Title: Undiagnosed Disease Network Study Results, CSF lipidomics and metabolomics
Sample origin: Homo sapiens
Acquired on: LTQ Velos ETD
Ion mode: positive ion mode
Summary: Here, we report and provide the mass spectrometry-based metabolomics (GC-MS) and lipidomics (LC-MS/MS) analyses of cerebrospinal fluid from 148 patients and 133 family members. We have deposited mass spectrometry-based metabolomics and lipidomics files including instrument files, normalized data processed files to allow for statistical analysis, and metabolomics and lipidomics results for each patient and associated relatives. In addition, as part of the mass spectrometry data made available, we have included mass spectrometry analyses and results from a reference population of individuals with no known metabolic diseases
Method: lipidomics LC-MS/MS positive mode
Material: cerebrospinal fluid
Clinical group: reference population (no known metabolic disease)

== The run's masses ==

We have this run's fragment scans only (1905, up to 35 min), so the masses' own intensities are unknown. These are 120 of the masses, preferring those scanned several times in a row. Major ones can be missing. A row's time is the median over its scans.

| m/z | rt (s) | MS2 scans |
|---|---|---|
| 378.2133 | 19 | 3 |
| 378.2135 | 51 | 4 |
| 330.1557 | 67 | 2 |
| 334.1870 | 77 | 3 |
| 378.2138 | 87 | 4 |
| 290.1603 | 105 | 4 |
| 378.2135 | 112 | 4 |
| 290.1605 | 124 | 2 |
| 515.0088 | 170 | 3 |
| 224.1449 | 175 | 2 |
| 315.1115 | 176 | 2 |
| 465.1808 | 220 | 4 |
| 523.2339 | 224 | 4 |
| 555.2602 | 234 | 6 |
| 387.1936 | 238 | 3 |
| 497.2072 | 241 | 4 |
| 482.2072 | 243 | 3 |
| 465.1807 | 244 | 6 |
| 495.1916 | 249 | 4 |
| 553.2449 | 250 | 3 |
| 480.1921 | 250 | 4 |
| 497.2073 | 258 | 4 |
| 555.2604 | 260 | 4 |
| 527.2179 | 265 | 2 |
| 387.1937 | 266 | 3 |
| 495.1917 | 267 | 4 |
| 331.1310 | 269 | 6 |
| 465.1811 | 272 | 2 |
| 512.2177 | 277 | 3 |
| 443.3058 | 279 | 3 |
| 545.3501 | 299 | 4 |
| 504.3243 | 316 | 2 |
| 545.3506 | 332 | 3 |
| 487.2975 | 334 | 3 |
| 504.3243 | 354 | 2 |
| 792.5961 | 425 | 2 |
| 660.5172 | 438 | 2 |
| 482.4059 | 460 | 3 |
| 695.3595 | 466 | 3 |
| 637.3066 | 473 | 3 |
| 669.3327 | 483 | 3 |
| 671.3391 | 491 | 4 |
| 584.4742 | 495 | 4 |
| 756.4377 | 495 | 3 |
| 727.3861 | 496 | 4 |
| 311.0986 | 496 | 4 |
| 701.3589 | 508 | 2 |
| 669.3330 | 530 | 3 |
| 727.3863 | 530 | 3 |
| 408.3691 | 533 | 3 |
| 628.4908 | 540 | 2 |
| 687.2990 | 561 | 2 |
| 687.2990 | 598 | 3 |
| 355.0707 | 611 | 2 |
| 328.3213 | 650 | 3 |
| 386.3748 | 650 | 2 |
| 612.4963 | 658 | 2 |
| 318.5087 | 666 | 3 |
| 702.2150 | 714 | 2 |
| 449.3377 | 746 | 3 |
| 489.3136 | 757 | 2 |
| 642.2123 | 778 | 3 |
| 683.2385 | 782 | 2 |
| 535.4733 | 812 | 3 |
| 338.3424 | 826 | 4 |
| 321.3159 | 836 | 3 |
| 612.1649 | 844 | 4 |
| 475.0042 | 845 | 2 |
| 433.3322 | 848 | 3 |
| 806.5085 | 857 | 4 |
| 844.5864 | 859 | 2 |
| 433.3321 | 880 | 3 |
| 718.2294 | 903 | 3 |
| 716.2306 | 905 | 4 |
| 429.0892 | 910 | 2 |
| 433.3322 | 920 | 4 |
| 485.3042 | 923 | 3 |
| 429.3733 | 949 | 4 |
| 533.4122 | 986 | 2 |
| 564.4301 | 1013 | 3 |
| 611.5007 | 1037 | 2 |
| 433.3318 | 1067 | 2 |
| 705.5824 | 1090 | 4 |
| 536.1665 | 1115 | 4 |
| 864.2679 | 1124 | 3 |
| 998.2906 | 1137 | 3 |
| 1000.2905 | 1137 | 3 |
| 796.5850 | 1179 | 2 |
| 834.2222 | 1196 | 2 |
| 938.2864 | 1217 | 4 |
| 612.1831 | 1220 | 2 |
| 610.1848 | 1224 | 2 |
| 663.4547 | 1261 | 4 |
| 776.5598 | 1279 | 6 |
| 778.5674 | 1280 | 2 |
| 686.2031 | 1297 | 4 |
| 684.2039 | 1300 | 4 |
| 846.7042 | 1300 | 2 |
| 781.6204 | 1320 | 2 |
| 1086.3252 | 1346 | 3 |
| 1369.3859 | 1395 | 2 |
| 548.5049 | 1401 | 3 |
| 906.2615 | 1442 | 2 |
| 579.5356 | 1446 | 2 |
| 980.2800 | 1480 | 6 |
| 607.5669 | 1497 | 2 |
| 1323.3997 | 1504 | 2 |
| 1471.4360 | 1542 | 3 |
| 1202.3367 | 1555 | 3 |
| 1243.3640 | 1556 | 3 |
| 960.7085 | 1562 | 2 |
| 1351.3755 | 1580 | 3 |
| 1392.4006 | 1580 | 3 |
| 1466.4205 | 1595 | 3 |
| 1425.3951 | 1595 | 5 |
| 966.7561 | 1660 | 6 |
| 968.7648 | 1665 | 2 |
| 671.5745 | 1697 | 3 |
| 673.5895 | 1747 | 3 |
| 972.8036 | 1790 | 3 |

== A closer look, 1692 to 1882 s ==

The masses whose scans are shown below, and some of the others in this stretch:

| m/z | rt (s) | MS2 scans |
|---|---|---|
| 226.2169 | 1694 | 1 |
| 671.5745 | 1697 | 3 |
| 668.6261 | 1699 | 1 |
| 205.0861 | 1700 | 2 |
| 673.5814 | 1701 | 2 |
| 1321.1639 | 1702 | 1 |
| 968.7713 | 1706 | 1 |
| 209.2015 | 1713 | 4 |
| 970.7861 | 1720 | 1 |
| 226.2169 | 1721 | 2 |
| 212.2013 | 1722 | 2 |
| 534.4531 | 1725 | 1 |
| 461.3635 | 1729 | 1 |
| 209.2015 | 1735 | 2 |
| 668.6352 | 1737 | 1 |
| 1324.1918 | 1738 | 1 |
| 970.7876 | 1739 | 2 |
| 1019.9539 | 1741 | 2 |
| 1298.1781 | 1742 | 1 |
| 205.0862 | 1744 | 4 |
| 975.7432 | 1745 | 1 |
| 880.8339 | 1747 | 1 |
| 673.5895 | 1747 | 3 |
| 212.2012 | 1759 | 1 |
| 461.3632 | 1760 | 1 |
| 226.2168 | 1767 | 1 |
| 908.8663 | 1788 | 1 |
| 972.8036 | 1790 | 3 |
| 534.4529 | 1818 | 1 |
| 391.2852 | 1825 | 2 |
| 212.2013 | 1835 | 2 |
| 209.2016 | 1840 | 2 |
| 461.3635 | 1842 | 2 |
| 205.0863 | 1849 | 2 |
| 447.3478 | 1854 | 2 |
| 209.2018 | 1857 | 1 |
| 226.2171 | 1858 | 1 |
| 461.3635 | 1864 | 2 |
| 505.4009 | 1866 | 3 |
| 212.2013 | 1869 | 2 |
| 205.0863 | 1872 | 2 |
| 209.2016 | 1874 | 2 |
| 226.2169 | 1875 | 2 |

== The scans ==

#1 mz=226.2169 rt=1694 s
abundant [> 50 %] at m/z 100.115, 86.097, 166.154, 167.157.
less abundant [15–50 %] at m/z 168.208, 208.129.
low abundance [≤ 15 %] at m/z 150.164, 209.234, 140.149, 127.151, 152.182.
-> Ion formula probably C14H28NO+. A better scan would help confirm this. Some main peaks are unassigned, so the spectrum may be mixed.

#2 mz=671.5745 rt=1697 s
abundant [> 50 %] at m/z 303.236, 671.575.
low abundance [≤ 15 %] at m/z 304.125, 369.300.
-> Ion formula C45H76NaO2+; adduct and structure open. A better scan would help confirm this. Some main peaks are unassigned, so the spectrum may be mixed.

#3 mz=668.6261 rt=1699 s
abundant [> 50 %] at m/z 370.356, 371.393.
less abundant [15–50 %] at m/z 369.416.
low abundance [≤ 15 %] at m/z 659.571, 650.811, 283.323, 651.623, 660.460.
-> Ion formula probably C41H82NO5+. A better scan would help confirm this.

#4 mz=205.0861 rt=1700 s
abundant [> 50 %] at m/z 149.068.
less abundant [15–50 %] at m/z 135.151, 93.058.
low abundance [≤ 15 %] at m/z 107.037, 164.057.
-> Ion formula C12H13O3+; adduct and structure open. A better scan would help confirm this. Some main peaks are unassigned, so the spectrum may be mixed.

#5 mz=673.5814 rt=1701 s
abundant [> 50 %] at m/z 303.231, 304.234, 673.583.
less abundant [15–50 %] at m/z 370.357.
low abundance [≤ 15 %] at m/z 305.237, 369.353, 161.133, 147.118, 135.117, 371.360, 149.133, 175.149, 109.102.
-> Tentatively the lipid CE 18:2 (C45H76O2, [M+Na]+). The selected precursor is its M+2 isotope peak. (p = 0.59)

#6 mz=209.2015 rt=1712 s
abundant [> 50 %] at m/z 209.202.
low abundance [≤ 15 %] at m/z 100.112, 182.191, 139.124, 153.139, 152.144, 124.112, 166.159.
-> Likely formula C13H24N2 ([M+H]+, ion C13H25N2+). (p = 0.82).
Fragment ions:
100.112 = C6H14N+
124.112 = C8H14N+
139.124 = C8H15N2+
152.144 = C10H18N+
153.139 = C9H17N2+
166.159 = C11H20N+
182.191 = C12H24N+
209.202 = C13H25N2+ (precursor)

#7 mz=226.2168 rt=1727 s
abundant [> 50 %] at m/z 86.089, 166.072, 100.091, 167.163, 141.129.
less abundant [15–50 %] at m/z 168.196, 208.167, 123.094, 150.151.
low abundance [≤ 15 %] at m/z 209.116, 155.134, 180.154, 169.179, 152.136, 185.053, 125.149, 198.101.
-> Ion formula probably C14H28NO+. A better scan would help confirm this. Some main peaks are unassigned, so the spectrum may be mixed.

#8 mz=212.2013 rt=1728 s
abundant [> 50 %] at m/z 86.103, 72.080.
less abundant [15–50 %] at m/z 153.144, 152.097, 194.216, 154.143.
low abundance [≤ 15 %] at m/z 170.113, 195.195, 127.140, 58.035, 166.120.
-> Ion formula probably C13H26NO+. A better scan would help confirm this. Some main peaks are unassigned, so the spectrum may be mixed.

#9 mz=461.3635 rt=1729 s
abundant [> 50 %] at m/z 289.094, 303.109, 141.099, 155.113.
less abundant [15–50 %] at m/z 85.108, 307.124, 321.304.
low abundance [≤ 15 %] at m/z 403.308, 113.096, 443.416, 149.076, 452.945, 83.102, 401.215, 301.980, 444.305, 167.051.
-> Ion formula probably C29H49O4+. This ion alone may not settle the call. Some main peaks are unassigned, so the spectrum may be mixed.

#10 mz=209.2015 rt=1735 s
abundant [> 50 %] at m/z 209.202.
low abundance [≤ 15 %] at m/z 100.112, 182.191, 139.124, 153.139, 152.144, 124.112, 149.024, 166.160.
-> Likely formula C13H24N2 ([M+H]+, ion C13H25N2+). (p = 0.82).
Fragment ions:
100.112 = C6H14N+
124.112 = C8H14N+
139.124 = C8H15N2+
152.144 = C10H18N+
153.139 = C9H17N2+
166.160 = C11H20N+
182.191 = C12H24N+
209.202 = C13H25N2+ (precursor)

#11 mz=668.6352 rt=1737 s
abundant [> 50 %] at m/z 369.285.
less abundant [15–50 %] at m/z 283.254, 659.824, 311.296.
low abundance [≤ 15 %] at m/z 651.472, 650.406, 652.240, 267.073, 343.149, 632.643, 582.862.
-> Ion formula probably C45H82NO2+. A better scan would help confirm this. Some main peaks are unassigned, so the spectrum may be mixed.

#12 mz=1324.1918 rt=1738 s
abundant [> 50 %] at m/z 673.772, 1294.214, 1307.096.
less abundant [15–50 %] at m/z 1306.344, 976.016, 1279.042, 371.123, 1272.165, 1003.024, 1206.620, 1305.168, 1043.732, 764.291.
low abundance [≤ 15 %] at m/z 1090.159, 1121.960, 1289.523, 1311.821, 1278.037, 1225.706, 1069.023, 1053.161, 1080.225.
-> Ion formula C90H156NaO4+; adduct and structure open. This ion alone may not settle the call.

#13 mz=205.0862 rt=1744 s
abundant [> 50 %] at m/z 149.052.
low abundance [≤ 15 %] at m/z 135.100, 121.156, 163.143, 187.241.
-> Likely siloxane background ion. A better scan would help confirm this. (p = 0.93)

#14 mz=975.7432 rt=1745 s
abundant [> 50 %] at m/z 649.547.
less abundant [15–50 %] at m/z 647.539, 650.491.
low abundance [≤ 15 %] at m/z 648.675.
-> Likely formula C63H100O6 ([M+Na]+, ion C63H100NaO6+). This ion alone may not settle the call. (p = 0.85).
Fragment ions:
649.547 = C40H73O6+

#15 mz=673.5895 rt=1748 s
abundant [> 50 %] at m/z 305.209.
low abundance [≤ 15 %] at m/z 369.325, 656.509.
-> Ion formula C45H78NaO2+; adduct and structure open. A better scan would help confirm this. Some main peaks are unassigned, so the spectrum may be mixed.

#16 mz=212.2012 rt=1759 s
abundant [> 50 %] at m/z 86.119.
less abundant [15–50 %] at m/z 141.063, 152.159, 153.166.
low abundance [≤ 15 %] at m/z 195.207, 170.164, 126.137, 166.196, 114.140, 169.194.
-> Ion formula probably C13H26NO+. A better scan would help confirm this. Some main peaks are unassigned, so the spectrum may be mixed.

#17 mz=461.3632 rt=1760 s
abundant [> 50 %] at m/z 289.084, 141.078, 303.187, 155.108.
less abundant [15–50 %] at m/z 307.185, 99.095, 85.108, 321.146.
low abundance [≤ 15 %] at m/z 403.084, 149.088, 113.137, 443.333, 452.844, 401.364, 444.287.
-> Ion formula probably C29H49O4+. This ion alone may not settle the call. Some main peaks are unassigned, so the spectrum may be mixed.

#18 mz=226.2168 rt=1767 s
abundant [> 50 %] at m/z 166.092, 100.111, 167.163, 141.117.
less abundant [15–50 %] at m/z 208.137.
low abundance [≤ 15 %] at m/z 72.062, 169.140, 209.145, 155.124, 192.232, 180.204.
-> Ion formula probably C14H28NO+. A better scan would help confirm this. Some main peaks are unassigned, so the spectrum may be mixed.

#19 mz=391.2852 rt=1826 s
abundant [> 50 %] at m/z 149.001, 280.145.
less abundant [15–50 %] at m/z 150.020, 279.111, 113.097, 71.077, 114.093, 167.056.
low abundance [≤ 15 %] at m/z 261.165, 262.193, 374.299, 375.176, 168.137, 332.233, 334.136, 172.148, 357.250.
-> Ion formula C24H39O4+; adduct and structure open. A better scan would help confirm this. Some main peaks are unassigned, so the spectrum may be mixed.

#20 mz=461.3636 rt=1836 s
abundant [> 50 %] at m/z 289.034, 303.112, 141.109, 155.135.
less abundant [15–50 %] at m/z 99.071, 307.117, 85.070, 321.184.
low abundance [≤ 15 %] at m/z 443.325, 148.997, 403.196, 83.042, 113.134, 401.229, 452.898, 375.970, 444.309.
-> Ion formula probably C29H49O4+. This ion alone may not settle the call. Some main peaks are unassigned, so the spectrum may be mixed.

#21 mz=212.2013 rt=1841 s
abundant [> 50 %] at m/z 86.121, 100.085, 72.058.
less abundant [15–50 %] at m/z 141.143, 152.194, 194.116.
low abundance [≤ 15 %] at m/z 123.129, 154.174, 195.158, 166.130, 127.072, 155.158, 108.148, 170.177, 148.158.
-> Ion formula probably C13H26NO+. A better scan would help confirm this. Some main peaks are unassigned, so the spectrum may be mixed.

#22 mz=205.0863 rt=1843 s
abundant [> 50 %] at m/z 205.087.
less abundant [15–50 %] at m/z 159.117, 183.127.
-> Ion formula C12H13O3+; adduct and structure open. A better scan would help confirm this.

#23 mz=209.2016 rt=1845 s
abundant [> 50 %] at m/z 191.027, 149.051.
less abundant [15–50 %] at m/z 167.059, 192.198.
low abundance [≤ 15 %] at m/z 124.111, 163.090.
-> Ion formula C13H25N2+; adduct and structure open. A better scan would help confirm this. Some main peaks are unassigned, so the spectrum may be mixed.

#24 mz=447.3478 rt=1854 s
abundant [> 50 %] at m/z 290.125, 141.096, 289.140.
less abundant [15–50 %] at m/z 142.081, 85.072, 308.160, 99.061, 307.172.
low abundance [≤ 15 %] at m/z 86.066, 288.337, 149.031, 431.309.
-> Ion formula probably C28H47O4+. A better scan would help confirm this. Some main peaks are unassigned, so the spectrum may be mixed.

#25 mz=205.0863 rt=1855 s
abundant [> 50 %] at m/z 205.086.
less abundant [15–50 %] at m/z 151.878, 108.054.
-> Ion formula probably C12H13O3+. A better scan would help confirm this.

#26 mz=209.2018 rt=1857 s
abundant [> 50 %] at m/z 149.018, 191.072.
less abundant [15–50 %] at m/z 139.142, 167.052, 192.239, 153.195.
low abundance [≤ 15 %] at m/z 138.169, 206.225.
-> Ion formula C13H25N2+; adduct and structure open. A better scan would help confirm this. Some main peaks are unassigned, so the spectrum may be mixed.

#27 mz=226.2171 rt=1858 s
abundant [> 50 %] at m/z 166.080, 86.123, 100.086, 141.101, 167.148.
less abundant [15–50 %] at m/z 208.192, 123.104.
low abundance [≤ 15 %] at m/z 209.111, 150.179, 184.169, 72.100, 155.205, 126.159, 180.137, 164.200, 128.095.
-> Mass differences fit C3H6 to 184.169. No confident formula. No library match.

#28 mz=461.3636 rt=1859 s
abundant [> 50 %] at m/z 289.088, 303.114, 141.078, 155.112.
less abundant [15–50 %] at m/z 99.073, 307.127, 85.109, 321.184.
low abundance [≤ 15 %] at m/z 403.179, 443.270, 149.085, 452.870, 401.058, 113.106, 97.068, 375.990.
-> Ion formula probably C29H49O4+. This ion alone may not settle the call. Some main peaks are unassigned, so the spectrum may be mixed.

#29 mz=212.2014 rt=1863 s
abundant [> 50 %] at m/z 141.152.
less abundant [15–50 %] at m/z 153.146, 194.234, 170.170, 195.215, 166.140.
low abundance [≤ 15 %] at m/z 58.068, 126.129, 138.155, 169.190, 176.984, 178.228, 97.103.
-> Ion formula probably C13H26NO+. A better scan would help confirm this.

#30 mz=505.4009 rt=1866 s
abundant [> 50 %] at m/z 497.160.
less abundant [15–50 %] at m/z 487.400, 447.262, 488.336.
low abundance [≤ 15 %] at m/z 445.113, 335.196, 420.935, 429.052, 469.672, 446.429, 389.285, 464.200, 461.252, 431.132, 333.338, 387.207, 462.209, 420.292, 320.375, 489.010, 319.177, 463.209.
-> Ion formula probably C30H53N2O4+. A better scan would help confirm this. Some main peaks are unassigned, so the spectrum may be mixed.

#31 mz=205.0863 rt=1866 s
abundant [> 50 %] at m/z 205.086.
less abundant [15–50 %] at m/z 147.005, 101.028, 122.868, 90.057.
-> Ion formula probably C12H13O3+. A better scan would help confirm this.

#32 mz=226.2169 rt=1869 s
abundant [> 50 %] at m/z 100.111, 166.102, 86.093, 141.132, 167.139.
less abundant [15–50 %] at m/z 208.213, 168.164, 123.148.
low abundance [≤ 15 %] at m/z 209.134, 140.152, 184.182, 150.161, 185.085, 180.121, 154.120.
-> Ion formula probably C14H28NO+. A better scan would help confirm this. Some main peaks are unassigned, so the spectrum may be mixed.

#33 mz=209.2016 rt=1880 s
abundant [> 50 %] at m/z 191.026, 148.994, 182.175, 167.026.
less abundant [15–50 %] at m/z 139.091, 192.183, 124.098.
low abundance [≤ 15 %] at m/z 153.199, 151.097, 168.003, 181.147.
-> Ion formula probably C13H25N2+. A better scan would help confirm this. Some main peaks are unassigned, so the spectrum may be mixed.

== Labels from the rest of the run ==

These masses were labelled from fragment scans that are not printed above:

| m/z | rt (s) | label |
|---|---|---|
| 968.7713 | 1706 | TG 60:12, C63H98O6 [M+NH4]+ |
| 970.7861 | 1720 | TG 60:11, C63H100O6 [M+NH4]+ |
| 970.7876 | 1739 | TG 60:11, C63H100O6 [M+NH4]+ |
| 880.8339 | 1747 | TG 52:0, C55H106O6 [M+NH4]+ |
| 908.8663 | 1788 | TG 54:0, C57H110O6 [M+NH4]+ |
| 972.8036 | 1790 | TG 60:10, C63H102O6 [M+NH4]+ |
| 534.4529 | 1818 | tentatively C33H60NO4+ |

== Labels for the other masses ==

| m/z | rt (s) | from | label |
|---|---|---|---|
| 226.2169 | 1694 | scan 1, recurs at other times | tentatively C14H28NO+ (the spectrum may be mixed) (perhaps background, or a peak's tail) |
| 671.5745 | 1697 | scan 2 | probably C45H76NaO2+ (the spectrum may be mixed) |
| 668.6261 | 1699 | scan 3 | tentatively C41H82NO5+ |
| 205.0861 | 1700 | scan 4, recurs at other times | probably C12H13O3+ (the spectrum may be mixed) (perhaps background, or a peak's tail) |
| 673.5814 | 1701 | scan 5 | perhaps an isotope peak of C45H76NaO2+ |
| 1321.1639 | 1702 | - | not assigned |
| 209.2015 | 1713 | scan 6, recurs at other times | probably C13H24N2 [M+H]+ (perhaps background, or a peak's tail) |
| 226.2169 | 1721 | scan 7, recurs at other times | tentatively C14H28NO+ (the spectrum may be mixed) (perhaps background, or a peak's tail) |
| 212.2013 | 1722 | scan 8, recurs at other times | tentatively C13H26NO+ (the spectrum may be mixed) (perhaps background, or a peak's tail) |
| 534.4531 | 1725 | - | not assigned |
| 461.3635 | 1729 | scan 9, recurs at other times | tentatively C29H49O4+ (the spectrum may be mixed) (perhaps background, or a peak's tail) |
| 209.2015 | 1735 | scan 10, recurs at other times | probably C13H24N2 [M+H]+ (perhaps background, or a peak's tail) |
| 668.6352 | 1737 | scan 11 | tentatively C45H82NO2+ (the spectrum may be mixed) |
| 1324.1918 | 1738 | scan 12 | probably C90H156NaO4+ |
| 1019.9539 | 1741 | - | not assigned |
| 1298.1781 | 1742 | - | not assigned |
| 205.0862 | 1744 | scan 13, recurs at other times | probably a siloxane background ion (perhaps background, or a peak's tail) |
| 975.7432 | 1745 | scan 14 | probably C63H100O6 [M+Na]+ |
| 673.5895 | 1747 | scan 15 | probably C45H78NaO2+ (the spectrum may be mixed) |
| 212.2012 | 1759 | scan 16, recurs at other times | tentatively C13H26NO+ (the spectrum may be mixed) (perhaps background, or a peak's tail) |
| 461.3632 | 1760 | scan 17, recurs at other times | tentatively C29H49O4+ (the spectrum may be mixed) (perhaps background, or a peak's tail) |
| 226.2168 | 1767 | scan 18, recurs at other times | tentatively C14H28NO+ (the spectrum may be mixed) (perhaps background, or a peak's tail) |
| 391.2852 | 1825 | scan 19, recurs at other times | probably C24H39O4+ (the spectrum may be mixed) (perhaps background, or a peak's tail) |
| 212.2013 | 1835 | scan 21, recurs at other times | tentatively C13H26NO+ (the spectrum may be mixed) (perhaps background, or a peak's tail) |
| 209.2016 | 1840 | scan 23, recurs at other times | probably C13H25N2+ (the spectrum may be mixed) (perhaps background, or a peak's tail) |
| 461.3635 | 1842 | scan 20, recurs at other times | tentatively C29H49O4+ (the spectrum may be mixed) (perhaps background, or a peak's tail) |
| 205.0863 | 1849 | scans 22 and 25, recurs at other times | probably C12H13O3+ (perhaps background, or a peak's tail) |
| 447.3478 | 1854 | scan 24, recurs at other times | tentatively C28H47O4+ (the spectrum may be mixed) (perhaps background, or a peak's tail) |
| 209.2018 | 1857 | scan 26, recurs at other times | probably C13H25N2+ (the spectrum may be mixed) (perhaps background, or a peak's tail) |
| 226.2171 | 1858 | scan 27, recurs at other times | not assigned (perhaps background, or a peak's tail) |
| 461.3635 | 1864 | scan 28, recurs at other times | tentatively C29H49O4+ (the spectrum may be mixed) (perhaps background, or a peak's tail) |
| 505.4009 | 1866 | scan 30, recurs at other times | tentatively C30H53N2O4+ (the spectrum may be mixed) (perhaps background, or a peak's tail) |
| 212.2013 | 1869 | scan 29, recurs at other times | tentatively C13H26NO+ (perhaps background, or a peak's tail) |
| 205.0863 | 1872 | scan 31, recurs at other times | tentatively C12H13O3+ (perhaps background, or a peak's tail) |
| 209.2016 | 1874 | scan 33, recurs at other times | tentatively C13H25N2+ (the spectrum may be mixed) (perhaps background, or a peak's tail) |
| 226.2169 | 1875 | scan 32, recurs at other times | tentatively C14H28NO+ (the spectrum may be mixed) (perhaps background, or a peak's tail) |